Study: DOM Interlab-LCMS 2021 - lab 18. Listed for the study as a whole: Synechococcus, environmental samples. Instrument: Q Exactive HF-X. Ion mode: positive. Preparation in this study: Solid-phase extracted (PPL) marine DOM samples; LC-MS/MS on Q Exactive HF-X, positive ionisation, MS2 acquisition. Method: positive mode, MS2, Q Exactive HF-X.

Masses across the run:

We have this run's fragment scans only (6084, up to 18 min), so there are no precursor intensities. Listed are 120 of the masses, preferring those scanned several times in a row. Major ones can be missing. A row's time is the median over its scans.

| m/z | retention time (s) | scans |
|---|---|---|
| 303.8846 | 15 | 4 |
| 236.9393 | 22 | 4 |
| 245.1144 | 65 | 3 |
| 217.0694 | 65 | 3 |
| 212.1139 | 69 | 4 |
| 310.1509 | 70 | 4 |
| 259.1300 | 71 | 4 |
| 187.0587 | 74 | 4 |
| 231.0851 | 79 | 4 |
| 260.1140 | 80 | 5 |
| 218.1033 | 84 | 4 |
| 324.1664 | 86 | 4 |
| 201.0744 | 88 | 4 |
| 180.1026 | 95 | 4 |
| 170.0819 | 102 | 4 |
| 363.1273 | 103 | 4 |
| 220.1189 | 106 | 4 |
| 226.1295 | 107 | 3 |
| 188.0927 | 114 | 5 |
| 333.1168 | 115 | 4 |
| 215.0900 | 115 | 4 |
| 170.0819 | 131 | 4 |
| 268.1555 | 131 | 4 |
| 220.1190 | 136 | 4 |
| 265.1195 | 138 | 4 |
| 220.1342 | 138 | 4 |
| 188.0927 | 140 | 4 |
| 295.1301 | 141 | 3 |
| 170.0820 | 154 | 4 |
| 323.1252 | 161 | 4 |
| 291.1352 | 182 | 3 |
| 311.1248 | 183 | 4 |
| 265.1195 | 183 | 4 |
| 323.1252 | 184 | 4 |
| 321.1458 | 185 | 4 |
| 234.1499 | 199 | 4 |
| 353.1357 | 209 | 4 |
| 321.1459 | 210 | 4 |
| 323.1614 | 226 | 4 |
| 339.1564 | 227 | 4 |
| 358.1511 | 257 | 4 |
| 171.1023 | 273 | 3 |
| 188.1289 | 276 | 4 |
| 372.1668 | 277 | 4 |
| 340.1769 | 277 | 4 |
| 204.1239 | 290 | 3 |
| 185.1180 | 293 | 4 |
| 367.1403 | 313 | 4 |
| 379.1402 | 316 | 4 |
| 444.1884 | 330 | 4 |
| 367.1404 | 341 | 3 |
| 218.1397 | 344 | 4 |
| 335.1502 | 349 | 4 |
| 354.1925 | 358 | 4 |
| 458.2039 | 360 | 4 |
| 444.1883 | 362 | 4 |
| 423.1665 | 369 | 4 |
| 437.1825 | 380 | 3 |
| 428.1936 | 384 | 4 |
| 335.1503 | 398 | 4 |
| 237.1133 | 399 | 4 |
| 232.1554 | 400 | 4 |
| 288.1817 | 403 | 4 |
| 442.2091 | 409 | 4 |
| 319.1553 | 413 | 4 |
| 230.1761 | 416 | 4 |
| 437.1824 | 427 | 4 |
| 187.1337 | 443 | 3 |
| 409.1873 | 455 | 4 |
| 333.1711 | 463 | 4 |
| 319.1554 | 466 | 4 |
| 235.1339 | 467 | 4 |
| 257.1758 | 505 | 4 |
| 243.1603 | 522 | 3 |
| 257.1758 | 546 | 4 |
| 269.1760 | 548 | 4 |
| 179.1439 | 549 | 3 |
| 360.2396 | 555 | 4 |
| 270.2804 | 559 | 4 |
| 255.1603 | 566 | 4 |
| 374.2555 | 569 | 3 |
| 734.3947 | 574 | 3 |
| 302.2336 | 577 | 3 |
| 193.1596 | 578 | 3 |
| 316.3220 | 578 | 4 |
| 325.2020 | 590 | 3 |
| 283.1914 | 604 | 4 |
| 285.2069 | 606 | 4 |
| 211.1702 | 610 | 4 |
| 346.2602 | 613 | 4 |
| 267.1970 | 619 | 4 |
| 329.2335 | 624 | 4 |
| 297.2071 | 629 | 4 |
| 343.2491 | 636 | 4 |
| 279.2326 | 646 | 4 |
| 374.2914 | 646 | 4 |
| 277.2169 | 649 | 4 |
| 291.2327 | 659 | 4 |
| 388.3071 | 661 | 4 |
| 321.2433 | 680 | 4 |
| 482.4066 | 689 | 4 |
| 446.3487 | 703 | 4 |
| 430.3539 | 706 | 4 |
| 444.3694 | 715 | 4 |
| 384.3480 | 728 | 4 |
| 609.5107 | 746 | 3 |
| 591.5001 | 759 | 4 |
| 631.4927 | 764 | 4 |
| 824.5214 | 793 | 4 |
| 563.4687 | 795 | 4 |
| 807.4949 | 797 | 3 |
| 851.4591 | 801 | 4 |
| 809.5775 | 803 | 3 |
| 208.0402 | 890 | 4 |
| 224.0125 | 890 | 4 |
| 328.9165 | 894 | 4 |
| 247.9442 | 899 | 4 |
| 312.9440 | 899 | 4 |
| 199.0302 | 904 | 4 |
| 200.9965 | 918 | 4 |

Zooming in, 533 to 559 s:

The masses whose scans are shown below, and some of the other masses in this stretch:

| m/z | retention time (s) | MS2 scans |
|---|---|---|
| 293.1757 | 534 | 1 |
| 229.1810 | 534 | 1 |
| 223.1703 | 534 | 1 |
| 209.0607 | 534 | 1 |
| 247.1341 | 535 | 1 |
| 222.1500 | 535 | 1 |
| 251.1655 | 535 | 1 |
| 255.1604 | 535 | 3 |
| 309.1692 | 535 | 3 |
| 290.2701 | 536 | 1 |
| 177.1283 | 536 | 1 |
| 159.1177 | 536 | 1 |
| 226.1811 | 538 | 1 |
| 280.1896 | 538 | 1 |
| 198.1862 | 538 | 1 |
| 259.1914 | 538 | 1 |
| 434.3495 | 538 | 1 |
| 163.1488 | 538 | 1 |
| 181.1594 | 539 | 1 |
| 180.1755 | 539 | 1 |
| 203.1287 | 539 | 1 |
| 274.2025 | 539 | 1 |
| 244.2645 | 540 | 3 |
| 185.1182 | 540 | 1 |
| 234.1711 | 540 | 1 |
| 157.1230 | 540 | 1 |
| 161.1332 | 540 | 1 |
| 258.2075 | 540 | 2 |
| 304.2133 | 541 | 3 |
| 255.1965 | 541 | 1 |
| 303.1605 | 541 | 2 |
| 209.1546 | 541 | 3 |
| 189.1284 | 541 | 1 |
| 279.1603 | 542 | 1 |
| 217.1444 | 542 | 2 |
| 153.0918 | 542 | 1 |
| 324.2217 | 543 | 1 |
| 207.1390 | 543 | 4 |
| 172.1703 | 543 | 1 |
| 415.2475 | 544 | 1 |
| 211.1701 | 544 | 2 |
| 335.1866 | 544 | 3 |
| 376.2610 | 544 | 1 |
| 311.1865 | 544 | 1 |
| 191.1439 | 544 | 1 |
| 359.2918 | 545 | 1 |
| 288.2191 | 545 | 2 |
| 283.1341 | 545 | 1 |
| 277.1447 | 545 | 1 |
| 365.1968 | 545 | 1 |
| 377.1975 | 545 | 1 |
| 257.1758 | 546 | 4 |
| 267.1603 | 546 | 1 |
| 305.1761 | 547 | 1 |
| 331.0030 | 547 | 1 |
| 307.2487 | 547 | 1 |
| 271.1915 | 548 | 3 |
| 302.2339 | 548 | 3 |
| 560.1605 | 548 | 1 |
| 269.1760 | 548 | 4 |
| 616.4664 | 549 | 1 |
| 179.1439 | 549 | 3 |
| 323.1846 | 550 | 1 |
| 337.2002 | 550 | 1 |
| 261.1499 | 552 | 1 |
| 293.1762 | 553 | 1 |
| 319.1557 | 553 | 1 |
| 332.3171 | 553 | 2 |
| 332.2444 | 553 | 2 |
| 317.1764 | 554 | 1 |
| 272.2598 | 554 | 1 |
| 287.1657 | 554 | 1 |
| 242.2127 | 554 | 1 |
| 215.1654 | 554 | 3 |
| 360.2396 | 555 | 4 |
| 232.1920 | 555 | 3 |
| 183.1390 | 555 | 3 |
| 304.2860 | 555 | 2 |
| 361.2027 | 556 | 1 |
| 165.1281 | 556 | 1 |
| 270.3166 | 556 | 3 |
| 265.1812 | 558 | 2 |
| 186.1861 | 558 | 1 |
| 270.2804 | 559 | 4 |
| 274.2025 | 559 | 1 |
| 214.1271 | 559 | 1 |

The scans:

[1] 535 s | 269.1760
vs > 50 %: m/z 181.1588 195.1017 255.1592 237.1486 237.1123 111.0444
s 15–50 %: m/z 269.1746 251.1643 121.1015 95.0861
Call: Ion formula C15H25O4+; adduct and structure open.

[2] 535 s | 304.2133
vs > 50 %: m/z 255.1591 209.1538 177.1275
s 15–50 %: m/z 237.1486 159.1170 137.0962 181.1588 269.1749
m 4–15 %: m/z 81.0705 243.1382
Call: Ion formula C15H30NO5+; adduct and structure open.

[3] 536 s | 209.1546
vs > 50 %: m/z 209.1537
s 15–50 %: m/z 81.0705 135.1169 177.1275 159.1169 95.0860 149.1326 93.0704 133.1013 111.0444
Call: Ion formula C13H21O2+; adduct and structure open.

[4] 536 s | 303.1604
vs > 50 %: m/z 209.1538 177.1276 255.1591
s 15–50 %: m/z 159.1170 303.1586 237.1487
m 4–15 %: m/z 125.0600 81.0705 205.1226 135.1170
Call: Ion formula C18H23O4+; adduct and structure open.

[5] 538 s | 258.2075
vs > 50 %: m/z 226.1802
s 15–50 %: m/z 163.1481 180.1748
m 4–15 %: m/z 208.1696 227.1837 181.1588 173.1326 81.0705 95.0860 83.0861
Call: Ion formula C14H28NO3+; adduct and structure open. Class: Fatty Acyls.

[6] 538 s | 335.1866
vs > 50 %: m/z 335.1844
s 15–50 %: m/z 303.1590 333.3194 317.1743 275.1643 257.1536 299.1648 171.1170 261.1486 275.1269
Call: Precursor loses CH4O to 303.1590, 2 H2O to 299.1648, C2H4O2 to 275.1643. C19H27O5+; most likely C19H26O5 as [M+H]+. No structure assigned.

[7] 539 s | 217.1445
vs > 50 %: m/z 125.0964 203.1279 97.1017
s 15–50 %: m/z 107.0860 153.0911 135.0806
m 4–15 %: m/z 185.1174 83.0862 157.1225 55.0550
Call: Precursor loses CH4O to 185.1174, C2H4O2 to 157.1225. C11H21O4+; most likely C11H20O4 as [M+H]+. No structure assigned.
Structure candidates for C11H20O4 [M+H]+, most likely first: Dimethyl azelate, COC(=O)CCCCCCCC(=O)OC (16%); azelaic acid monoethyl ester, CCOC(=O)CCCCCCCC(=O)O (7%); 10-Methoxy-10-oxodecanoic acid, COC(=O)CCCCCCCCC(=O)O (6%); other (71%)

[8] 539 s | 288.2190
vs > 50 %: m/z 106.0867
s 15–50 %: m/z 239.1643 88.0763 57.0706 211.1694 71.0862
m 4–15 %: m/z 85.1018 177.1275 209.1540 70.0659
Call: Tentative composition C15H30NO4+.

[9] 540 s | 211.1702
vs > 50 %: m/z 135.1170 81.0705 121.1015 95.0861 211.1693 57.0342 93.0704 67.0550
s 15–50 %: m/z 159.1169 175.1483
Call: Precursor loses 2 H2O to 175.1483. C13H23O2+; most likely C13H22O2 as [M+H]+. No structure assigned.

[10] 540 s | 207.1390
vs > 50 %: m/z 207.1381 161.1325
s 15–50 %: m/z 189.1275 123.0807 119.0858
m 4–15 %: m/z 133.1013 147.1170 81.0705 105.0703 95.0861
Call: Ion formula C13H19O2+; adduct and structure open.

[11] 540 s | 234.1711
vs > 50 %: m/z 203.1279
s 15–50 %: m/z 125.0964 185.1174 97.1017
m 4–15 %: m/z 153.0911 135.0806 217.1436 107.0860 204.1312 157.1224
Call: Comes out with scan 7, and the two masses fit one molecule, C11H20O4, as [M+H]+ there and [M+NH4]+ here. The ion is then C11H24NO4+.

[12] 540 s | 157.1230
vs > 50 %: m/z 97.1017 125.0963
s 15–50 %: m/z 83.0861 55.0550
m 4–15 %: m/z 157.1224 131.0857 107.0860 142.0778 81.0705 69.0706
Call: Ion formula C9H17O2+; adduct and structure open.

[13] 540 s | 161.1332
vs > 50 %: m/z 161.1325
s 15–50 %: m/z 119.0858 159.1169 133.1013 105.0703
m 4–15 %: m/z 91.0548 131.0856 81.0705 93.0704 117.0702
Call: Ion formula C12H17+; adduct and structure open.

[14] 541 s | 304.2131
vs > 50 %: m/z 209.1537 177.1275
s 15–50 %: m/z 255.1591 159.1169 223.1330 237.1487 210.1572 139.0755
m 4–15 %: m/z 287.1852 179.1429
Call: Ion formula C15H30NO5+; adduct and structure open.

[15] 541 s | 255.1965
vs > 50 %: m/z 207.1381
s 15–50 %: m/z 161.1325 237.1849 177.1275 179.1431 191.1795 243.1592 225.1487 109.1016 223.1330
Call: Ion formula C15H27O3+; adduct and structure open.

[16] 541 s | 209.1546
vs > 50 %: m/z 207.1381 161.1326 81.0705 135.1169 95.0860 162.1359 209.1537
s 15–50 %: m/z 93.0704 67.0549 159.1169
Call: Ion formula C13H21O2+; adduct and structure open.

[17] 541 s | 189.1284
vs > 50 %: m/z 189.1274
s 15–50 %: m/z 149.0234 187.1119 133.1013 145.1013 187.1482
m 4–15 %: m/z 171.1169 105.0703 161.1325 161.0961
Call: Precursor loses H2O to 171.1169, CO to 161.1325, C2H4 to 161.0961. Ion formula C13H17O+; adduct and structure open.

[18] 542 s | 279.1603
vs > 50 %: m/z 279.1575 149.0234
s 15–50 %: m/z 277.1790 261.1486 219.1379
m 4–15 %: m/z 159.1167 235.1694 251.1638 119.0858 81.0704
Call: Precursor loses H2O to 261.1486, CO2 to 235.1694, C2H4O2 to 219.1379. Fragments with one fitting formula: 159.1167 C12H15+, 119.0858 C9H11+, 81.0704 C6H9+.

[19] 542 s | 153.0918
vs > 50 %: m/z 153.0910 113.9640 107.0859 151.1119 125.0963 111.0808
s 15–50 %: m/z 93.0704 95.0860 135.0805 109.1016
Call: Precursor loses CO to 125.0963, C2H2O to 111.0808, CH2O2 to 107.0859, C2H4O2 to 93.0704. Ion formula C9H13O2+; adduct and structure open. Possibly formed in the source.

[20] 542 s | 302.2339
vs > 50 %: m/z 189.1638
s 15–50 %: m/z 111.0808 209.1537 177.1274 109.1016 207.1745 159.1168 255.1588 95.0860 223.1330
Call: C16H32NO4+; most likely C16H28O4 as [M+NH4]+. No structure assigned.

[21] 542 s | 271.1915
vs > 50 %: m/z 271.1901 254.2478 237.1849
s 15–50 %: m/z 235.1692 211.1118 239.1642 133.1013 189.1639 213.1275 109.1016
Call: Precursor loses CH4O to 239.1642, 2 H2O to 235.1692. C15H27O4+; most likely C15H26O4 as [M+H]+. No structure assigned.

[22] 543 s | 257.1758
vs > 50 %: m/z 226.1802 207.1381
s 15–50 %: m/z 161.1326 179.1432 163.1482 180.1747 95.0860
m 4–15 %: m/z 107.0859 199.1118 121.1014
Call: Tentative composition C14H25O4+.

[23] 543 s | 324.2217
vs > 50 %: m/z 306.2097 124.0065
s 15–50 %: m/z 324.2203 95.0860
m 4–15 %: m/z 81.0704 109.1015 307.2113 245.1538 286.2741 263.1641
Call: Tentative composition C15H34NO4S+.

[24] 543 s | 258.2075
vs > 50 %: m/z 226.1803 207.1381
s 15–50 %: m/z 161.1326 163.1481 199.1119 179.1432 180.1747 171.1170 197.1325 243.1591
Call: Ion formula C14H28NO3+; adduct and structure open.

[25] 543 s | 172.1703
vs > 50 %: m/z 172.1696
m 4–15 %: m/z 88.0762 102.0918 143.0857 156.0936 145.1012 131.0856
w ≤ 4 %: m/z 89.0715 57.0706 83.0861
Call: C10H22NO+; most likely C10H21NO as [M+H]+. No structure assigned.

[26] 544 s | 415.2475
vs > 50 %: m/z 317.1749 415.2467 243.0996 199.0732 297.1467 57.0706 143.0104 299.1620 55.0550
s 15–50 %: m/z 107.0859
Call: [M+H]+ of C18H39O8P; probably bis(2-butoxyethyl) 2-(3-hydroxybutoxy)ethyl phosphate, CCCCOCCOP(=O)(OCCOCCCC)OCCOCCC(C)O or a near isomer.

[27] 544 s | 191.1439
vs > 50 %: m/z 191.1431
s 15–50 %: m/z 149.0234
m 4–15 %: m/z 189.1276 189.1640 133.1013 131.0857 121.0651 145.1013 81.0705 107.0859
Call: Precursor loses C2H6O to 145.1013. Ion formula C13H19O+; adduct and structure open.

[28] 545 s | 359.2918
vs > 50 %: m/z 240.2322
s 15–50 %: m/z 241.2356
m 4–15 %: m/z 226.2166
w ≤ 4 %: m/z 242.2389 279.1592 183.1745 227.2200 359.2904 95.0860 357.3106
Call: Ion formula C19H39N2O4+; adduct and structure open.

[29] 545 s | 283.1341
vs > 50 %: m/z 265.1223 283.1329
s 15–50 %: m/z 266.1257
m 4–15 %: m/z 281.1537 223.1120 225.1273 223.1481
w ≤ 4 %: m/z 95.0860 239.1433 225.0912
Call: Ion formula C18H19O3+; adduct and structure open.

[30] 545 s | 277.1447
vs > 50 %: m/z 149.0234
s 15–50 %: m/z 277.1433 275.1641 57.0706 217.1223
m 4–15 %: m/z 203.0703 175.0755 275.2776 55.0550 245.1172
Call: Ion formula C16H21O4+; adduct and structure open.

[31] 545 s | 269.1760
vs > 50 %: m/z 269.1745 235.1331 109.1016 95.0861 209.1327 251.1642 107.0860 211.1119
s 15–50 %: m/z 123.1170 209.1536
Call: C15H25O4+; most likely C15H24O4 as [M+H]+. No structure assigned.

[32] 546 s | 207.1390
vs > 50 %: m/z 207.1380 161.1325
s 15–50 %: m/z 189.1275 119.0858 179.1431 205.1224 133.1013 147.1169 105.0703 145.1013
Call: Ion formula C13H19O2+; adduct and structure open.

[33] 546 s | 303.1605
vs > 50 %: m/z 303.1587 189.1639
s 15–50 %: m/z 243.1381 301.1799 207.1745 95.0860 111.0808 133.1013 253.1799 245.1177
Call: Ion formula C18H23O4+; adduct and structure open.

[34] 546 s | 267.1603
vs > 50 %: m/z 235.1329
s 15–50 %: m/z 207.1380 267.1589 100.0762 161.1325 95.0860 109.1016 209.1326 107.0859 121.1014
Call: Ion formula C15H23O4+; adduct and structure open.

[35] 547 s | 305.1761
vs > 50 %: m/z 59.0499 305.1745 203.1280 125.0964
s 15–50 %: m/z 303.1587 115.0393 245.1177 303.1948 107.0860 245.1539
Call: Ion formula C18H25O4+; adduct and structure open.

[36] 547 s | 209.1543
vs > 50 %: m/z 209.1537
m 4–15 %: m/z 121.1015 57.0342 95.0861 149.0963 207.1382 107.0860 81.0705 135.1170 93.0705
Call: Ion formula C13H21O2+; adduct and structure open.

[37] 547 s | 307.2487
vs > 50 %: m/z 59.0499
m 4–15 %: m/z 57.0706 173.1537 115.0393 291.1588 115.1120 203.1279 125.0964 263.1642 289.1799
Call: C16H35O5+; most likely C16H34O5 as [M+H]+. No structure assigned. Class: Organooxygen compounds.
Structure candidates for C16H34O5 [M+H]+, most likely first: 3-[3-[3-(3-butoxypropoxy)propoxy]propoxy]propan-1-ol, CCCCOCCCOCCCOCCCOCCCO (22%); CCCCOCC(C)OCC(C)OCC(C)OCC(C)O (13%); other (65%)

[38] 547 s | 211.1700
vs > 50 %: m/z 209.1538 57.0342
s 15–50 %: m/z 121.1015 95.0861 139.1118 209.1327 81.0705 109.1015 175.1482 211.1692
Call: Precursor loses 2 H2O to 175.1482. C13H23O2+; most likely C13H22O2 as [M+H]+. No structure assigned.

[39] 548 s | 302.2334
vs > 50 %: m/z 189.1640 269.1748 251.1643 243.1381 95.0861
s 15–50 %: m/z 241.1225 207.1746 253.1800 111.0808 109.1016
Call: C16H32NO4+; most likely C16H28O4 as [M+NH4]+. No structure assigned.

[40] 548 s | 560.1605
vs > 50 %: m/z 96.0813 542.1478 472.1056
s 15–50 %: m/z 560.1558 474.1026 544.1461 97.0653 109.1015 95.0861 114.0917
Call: Precursor loses H2O to 542.1478. Fragments with one fitting formula: 109.1015 C8H13+, 97.0653 C6H9O+, 96.0813 C6H10N+, 95.0861 C7H11+. Candidate ion formulas, none certain: C27H30NO10S+, score 0.76.

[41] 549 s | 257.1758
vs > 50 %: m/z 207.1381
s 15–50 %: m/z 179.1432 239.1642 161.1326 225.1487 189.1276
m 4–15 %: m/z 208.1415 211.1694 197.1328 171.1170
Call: C14H25O4+; most likely C14H24O4 as [M+H]+. No structure assigned.

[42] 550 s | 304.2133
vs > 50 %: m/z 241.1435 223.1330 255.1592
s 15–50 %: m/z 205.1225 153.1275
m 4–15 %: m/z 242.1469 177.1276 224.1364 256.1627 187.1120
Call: C15H30NO5+; most likely C15H26O5 as [M+NH4]+. No structure assigned.

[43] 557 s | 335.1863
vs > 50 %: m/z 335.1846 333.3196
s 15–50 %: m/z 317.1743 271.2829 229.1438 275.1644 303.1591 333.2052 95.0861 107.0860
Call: Precursor loses H2O to 317.1743, CH4O to 303.1591, C2H4O2 to 275.1644. C19H27O5+; most likely C19H26O5 as [M+H]+. No structure assigned.

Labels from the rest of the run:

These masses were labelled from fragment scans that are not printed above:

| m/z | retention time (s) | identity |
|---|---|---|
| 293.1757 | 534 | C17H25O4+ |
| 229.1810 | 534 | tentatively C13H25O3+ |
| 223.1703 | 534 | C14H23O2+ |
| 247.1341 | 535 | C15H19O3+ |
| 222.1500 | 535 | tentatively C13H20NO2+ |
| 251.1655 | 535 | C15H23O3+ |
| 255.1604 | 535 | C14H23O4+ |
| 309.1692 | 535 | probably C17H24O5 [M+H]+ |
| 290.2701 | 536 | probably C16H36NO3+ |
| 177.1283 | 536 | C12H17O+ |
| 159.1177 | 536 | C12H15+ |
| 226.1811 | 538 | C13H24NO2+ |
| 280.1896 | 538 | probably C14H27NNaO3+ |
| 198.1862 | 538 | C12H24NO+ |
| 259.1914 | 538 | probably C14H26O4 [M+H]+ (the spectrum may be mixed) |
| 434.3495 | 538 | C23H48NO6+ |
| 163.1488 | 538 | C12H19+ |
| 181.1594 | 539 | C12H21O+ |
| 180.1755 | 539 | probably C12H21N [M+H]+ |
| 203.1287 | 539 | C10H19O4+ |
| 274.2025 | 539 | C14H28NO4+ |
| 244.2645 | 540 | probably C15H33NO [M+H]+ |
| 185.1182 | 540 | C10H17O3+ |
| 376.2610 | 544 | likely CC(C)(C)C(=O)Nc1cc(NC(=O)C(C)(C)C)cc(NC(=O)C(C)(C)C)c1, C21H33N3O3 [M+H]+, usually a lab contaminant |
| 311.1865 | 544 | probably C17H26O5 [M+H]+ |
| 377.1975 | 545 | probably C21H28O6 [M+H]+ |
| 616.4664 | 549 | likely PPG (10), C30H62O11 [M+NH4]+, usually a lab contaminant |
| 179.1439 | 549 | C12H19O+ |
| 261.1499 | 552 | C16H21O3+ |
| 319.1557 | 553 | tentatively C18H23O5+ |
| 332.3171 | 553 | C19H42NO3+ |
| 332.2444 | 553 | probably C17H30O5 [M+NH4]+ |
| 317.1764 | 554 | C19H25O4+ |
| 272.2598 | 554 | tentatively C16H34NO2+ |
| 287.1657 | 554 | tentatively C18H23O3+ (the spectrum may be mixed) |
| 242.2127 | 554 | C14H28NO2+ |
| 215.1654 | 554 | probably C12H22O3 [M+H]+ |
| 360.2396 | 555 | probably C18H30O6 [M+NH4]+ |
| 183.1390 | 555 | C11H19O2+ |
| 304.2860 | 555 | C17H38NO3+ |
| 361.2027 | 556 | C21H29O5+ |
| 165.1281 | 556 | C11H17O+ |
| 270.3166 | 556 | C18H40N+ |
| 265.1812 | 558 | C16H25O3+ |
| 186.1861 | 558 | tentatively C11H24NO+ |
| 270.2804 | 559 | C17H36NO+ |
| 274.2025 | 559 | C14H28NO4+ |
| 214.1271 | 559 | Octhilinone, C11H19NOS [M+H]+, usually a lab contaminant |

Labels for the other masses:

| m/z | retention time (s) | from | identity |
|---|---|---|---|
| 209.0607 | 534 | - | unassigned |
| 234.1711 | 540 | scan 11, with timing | probably [M+NH4]+ of the molecule that gives 217.1444 (C11H20O4) |
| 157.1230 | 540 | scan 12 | C9H17O2+ |
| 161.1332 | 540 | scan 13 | C12H17+ |
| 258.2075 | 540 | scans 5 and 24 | C14H28NO3+ |
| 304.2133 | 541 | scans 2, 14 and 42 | probably C15H26O5 [M+NH4]+ |
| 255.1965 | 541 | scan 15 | C15H27O3+ |
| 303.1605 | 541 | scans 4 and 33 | C18H23O4+ |
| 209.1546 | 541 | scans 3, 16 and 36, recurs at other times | C13H21O2+ (perhaps background, or a peak's tail) |
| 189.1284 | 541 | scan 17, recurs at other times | C13H17O+ (perhaps background, or a peak's tail) |
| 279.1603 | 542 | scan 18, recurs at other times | unassigned (perhaps background, or a peak's tail) |
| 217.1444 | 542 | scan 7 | probably C11H20O4 [M+H]+ |
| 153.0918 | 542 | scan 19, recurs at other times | C9H13O2+ (perhaps background, or a peak's tail) |
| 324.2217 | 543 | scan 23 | tentatively C15H34NO4S+ |
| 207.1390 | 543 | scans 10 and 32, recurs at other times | C13H19O2+ (perhaps background, or a peak's tail) |
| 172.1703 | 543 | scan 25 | probably C10H21NO [M+H]+ |
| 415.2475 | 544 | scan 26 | likely bis(2-butoxyethyl) 2-(3-hydroxybutoxy)ethyl phosphate or an isomer, C18H39O8P [M+H]+, usually a lab contaminant |
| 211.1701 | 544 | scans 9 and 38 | probably C13H22O2 [M+H]+ |
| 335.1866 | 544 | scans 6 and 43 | probably C19H26O5 [M+H]+ |
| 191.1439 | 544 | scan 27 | C13H19O+ |
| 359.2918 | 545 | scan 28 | C19H39N2O4+ |
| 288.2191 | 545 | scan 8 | tentatively C15H30NO4+ |
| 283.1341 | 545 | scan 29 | C18H19O3+ |
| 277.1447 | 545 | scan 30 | C16H21O4+ |
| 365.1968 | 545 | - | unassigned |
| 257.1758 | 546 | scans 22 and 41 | probably C14H24O4 [M+H]+ |
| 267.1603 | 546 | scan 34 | C15H23O4+ |
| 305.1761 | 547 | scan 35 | C18H25O4+ |
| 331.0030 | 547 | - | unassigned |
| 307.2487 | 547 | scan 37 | probably C16H34O5 [M+H]+ |
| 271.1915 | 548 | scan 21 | probably C15H26O4 [M+H]+ |
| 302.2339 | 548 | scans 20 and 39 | probably C16H28O4 [M+NH4]+ |
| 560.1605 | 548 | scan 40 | unassigned |
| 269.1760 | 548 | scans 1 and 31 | probably C15H24O4 [M+H]+ |
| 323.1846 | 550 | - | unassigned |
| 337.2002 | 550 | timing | probably [M+Na]+ of the molecule that gives 332.2444 (C17H30O5) |
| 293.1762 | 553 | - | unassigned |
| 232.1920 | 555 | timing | probably [M+NH4]+ of the molecule that gives 215.1654 (C12H22O3) |

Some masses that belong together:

- At 542 s, 2 masses probably come from one molecule, C11H20O4: 217.1444 [M+H]+ and 234.1711 [M+NH4]+.
- At 553 s, 2 masses probably come from one molecule, C17H30O5: 332.2444 [M+NH4]+ and 337.2002 [M+Na]+.
- At 554 s, 2 masses probably come from one molecule, C12H22O3: 215.1654 [M+H]+ and 232.1920 [M+NH4]+.